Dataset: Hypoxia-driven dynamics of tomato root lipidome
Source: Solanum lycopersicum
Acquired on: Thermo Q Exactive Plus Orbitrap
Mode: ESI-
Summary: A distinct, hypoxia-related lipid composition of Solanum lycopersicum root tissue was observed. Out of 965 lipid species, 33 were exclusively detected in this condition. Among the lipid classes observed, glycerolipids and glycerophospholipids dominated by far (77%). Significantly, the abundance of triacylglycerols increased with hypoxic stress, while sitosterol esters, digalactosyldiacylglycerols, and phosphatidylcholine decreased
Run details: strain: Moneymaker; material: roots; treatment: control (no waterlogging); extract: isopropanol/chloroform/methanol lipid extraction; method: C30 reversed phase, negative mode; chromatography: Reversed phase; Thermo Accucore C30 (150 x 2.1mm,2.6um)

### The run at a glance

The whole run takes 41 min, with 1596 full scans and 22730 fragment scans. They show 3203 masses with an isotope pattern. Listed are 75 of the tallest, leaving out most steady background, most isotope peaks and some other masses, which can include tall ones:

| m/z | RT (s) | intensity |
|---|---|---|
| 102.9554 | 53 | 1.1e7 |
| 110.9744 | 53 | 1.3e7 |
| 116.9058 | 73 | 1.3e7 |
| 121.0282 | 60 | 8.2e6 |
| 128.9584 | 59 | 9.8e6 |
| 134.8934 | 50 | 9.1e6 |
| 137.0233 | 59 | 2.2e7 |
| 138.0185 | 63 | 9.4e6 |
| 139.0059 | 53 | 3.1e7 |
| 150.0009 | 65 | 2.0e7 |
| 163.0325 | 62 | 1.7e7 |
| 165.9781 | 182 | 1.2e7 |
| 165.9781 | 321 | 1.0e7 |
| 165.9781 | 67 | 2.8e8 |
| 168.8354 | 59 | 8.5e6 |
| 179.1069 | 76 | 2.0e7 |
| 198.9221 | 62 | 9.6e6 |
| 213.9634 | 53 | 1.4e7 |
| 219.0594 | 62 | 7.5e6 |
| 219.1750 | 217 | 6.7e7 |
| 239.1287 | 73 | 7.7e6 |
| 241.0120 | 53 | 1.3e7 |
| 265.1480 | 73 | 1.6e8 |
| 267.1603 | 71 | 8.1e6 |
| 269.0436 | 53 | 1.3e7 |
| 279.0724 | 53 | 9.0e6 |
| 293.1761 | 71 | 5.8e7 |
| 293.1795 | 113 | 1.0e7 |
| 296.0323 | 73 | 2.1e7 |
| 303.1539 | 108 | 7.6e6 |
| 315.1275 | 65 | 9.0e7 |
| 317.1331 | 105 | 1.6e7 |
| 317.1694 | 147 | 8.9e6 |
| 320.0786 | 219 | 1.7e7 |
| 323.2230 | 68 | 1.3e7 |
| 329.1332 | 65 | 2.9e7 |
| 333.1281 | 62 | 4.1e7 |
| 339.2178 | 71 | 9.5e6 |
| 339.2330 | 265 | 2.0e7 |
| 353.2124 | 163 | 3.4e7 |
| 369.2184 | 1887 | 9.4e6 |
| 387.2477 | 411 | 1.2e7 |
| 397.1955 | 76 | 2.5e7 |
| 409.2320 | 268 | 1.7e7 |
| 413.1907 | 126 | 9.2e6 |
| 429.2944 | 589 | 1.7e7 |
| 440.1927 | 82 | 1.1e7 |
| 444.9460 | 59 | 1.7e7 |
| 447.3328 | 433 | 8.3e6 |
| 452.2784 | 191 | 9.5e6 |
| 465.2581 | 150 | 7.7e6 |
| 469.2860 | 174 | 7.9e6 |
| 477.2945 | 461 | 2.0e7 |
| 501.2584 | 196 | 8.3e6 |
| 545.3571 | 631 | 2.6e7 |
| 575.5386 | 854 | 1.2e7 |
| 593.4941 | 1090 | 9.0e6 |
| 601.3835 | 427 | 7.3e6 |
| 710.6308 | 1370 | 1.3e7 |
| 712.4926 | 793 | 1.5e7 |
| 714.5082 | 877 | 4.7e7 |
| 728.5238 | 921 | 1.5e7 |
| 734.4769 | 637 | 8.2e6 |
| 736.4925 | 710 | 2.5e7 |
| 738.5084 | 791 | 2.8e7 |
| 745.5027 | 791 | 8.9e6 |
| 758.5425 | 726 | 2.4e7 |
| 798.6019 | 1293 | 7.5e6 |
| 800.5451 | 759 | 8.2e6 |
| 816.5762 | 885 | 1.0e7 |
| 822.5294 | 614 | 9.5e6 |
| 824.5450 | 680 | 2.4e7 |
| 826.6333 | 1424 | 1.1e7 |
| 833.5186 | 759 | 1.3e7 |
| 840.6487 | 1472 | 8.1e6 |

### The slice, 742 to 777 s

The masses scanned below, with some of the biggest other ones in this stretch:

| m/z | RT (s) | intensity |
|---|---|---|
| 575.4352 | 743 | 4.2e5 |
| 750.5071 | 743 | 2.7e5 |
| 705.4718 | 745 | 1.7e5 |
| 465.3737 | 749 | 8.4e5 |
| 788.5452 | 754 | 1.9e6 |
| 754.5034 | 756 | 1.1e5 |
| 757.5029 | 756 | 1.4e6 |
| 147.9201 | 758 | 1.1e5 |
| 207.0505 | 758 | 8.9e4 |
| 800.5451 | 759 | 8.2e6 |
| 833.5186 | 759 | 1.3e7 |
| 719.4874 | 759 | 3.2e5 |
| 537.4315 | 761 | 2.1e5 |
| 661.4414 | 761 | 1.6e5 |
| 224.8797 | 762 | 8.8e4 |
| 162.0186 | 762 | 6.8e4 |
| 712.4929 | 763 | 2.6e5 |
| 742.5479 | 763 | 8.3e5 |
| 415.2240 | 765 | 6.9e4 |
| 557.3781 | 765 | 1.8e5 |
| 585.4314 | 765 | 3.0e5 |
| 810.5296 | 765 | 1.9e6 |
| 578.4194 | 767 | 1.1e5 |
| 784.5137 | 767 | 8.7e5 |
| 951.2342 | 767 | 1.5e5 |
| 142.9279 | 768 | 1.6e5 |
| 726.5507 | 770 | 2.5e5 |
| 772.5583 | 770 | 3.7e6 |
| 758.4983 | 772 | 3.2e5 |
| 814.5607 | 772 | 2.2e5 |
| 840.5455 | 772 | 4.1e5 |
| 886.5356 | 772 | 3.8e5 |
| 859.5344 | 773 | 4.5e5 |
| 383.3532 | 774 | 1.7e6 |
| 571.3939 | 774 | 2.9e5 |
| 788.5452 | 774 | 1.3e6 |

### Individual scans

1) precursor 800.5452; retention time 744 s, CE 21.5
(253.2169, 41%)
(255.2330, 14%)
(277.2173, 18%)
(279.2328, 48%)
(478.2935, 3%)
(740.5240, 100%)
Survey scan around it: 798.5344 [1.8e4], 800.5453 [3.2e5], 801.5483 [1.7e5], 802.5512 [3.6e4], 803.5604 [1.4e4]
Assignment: PC 34:3, C42H78NO8P, [M+HCOO]-; phosphatidylcholine by its class-specific fragments. Only the total of carbons and double bonds is known.
Peak formulas, by exact mass: 253.2169 = C16H29O2-; 255.2330 = C16H31O2-; 277.2173 = C18H29O2-; 279.2328 = C18H31O2-; 740.5240 = C41H75NO8P-

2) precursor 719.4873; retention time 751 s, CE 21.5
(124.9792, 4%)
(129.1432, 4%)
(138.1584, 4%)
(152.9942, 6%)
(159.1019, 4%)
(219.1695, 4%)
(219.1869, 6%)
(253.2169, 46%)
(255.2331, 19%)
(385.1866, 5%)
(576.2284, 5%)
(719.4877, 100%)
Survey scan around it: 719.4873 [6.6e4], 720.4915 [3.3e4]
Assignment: Ion C38H72O10P-, likely [M-H]- of C38H73O10P; structure open. Confidence 0.95. Likely class: Glycerophospholipids.
Peak formulas, by exact mass: 159.1019 = C8H15O3-; 253.2169 = C16H29O2-; 255.2331 = C16H31O2-; 719.4877 = C38H72O10P- (precursor)

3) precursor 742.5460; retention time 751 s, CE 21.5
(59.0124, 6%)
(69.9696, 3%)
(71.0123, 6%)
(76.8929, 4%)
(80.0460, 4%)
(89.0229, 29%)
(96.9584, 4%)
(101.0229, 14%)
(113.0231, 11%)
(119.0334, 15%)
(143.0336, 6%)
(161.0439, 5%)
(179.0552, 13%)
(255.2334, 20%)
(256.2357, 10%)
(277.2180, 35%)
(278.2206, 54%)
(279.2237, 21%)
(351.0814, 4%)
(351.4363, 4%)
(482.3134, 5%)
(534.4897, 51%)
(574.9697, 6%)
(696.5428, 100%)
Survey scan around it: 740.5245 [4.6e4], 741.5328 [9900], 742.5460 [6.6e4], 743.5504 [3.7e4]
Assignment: Composition C41H76NO10-; not identified further. Confidence 0.98. Likely class: Sphingolipids.
Peak formulas, by exact mass: 179.0552 = C6H11O6-; 255.2334 = C16H31O2-; 277.2180 = C18H29O2-; 482.3134 = C26H44NO7-; 534.4897 = C34H64NO3-; 696.5428 = C40H74NO8-

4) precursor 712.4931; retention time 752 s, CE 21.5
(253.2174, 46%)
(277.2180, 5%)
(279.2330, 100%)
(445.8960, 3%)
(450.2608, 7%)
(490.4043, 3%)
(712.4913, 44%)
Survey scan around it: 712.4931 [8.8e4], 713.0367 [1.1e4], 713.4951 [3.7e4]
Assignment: Ion C39H71NO8P-, likely [M-H]- of C39H72NO8P; structure open. Confidence 0.99. Likely class: Glycerophospholipids.
Peak formulas, by exact mass: 253.2174 = C16H29O2-; 277.2180 = C18H29O2-; 279.2330 = C18H31O2-; 712.4913 = C39H71NO8P- (precursor)

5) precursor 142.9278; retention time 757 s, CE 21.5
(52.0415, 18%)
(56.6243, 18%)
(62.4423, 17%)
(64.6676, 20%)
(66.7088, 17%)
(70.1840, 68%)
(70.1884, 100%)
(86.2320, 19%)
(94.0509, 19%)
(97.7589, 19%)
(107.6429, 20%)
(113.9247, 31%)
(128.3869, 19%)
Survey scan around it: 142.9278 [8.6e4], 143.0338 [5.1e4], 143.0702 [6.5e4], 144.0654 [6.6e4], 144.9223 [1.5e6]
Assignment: Reads as inorganic or metal-containing ion. This scan alone may not settle the call. Confidence 0.78. The spectrum may be mixed.

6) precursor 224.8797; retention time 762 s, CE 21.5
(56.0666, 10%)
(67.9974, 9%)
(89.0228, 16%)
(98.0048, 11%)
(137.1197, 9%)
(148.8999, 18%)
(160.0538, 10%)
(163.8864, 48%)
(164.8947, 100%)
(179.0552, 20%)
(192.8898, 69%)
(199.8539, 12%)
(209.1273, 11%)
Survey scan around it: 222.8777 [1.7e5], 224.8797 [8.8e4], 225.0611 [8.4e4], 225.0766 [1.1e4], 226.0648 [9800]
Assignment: Reads as inorganic or metal-containing ion. Confidence 0.80. The spectrum may be mixed.

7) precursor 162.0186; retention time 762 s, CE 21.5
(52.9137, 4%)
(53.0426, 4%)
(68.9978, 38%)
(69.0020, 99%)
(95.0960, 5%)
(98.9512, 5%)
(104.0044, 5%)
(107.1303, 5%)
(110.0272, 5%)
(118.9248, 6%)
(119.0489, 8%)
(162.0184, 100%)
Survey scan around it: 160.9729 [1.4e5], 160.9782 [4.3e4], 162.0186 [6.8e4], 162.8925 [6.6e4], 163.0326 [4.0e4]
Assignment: Reads as inorganic or metal-containing ion. This scan alone may not settle the call. Confidence 0.78.

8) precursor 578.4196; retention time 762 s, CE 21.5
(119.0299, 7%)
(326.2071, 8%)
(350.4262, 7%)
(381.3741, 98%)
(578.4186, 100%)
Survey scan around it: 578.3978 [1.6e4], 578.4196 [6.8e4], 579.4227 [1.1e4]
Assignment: Tentatively the lipid LPE 25:0 (C30H62NO7P, [M-H]-). Confidence 0.60.
Peak formulas, by exact mass: 381.3741 = C25H49O2-; 578.4186 = C30H61NO7P- (precursor)

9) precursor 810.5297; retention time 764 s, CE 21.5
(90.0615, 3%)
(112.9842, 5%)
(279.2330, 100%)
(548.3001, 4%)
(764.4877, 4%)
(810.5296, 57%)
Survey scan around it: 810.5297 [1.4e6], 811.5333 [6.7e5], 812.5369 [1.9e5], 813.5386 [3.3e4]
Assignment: Likely the lipid PS 38:4 (C44H78NO10P, [M-H]-). Confidence 0.86.
Peak formulas, by exact mass: 279.2330 = C18H31O2-; 548.3001 = C26H47NO9P-; 810.5296 = C44H77NO10P- (precursor)

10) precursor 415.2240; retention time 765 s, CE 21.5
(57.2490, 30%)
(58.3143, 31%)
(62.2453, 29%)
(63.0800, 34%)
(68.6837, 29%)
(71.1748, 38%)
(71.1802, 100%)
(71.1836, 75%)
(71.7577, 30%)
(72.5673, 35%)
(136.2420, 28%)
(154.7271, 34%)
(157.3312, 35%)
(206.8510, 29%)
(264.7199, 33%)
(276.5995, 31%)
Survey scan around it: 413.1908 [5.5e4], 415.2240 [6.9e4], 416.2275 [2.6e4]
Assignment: Ion formula probably C23H31N2O5-. Much of the strong signal is not assigned to this ion.

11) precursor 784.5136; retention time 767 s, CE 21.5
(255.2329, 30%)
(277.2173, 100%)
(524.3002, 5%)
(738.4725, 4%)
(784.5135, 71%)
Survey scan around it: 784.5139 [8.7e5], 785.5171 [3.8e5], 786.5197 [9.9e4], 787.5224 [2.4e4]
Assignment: Likely the lipid PS 36:3 (C42H76NO10P, [M-H]-). Confidence 0.85.
Peak formulas, by exact mass: 255.2329 = C16H31O2-; 277.2173 = C18H29O2-; 524.3002 = C24H47NO9P-; 784.5135 = C42H75NO10P- (precursor)

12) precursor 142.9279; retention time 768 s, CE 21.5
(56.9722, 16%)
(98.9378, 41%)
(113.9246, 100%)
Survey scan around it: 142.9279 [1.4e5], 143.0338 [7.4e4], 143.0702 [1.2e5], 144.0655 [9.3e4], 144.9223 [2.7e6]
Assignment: Reads as inorganic or metal-containing ion. This scan alone may not settle the call. Confidence 0.78. The spectrum may be mixed.

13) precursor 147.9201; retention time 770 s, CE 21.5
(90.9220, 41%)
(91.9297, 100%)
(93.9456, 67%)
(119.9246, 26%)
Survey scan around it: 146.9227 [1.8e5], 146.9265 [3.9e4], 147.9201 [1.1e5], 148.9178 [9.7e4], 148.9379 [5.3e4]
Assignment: Reads as inorganic or metal-containing ion. Confidence 0.80.

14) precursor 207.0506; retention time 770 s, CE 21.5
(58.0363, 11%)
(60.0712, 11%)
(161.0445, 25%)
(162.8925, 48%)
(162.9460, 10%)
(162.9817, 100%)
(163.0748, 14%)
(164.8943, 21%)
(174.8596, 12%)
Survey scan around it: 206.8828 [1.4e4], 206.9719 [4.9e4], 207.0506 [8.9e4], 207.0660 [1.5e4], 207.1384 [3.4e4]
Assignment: Reads as inorganic or metal-containing ion. Confidence 0.80. The spectrum may be mixed.

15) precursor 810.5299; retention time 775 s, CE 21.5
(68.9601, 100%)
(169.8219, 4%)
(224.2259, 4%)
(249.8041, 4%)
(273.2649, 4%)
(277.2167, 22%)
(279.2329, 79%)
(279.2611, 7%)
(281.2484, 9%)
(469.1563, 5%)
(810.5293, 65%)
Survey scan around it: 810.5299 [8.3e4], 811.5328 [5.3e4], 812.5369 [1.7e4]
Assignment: Ion formula probably C44H77NO10P-. Confidence 0.72.
Peak formulas, by exact mass: 277.2167 = C18H29O2-; 279.2329 = C18H31O2-; 281.2484 = C18H33O2-; 810.5293 = C44H77NO10P- (precursor)

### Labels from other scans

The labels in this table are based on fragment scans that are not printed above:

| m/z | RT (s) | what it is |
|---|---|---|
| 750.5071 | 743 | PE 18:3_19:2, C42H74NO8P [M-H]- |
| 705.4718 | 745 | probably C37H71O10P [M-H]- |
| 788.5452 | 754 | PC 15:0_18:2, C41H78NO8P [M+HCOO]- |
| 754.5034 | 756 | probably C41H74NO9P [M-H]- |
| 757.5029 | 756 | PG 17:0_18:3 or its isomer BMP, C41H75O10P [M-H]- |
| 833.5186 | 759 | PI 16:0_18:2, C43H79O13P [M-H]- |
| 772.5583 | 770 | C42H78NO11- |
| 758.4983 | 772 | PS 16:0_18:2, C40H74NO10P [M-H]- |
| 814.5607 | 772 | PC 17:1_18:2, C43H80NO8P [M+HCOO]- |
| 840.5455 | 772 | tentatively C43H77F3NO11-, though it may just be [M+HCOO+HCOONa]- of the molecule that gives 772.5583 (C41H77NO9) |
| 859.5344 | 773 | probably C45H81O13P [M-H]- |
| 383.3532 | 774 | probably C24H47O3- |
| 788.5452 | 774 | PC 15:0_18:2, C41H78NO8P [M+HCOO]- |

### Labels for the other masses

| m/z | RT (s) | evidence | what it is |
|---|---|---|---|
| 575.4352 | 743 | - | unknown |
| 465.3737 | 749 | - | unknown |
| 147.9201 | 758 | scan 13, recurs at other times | probably an inorganic or metal-containing ion (perhaps background, or a peak's tail) |
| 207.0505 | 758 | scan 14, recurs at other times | probably an inorganic or metal-containing ion (perhaps background, or a peak's tail) |
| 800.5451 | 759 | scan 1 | PC 34:3, C42H78NO8P [M+HCOO]- |
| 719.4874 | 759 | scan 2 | probably C38H73O10P [M-H]- |
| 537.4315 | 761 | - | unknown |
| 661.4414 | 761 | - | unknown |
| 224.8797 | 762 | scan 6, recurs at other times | probably an inorganic or metal-containing ion (perhaps background, or a peak's tail) |
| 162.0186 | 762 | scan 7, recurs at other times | probably an inorganic or metal-containing ion (perhaps background, or a peak's tail) |
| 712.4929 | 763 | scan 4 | probably C39H72NO8P [M-H]- |
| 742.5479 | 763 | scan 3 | C41H76NO10- |
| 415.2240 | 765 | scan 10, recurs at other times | tentatively C23H31N2O5- (the spectrum may be mixed) (perhaps background, or a peak's tail) |
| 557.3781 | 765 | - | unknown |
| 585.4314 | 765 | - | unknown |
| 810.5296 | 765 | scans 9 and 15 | likely PS 38:4, C44H78NO10P [M-H]- |
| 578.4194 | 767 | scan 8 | tentatively LPE 25:0, C30H62NO7P [M-H]- |
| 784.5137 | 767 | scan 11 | likely PS 36:3, C42H76NO10P [M-H]- |
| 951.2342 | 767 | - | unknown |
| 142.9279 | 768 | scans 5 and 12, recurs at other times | probably an inorganic or metal-containing ion (perhaps background, or a peak's tail) |
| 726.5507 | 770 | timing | probably [M-H]- of the molecule that gives 772.5583 (C41H77NO9) |
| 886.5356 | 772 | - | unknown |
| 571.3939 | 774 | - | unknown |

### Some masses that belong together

- At 770 s, 2 masses probably come from one molecule, C41H77NO9: 772.5583 [M+HCOO]- and 726.5507 [M-H]-.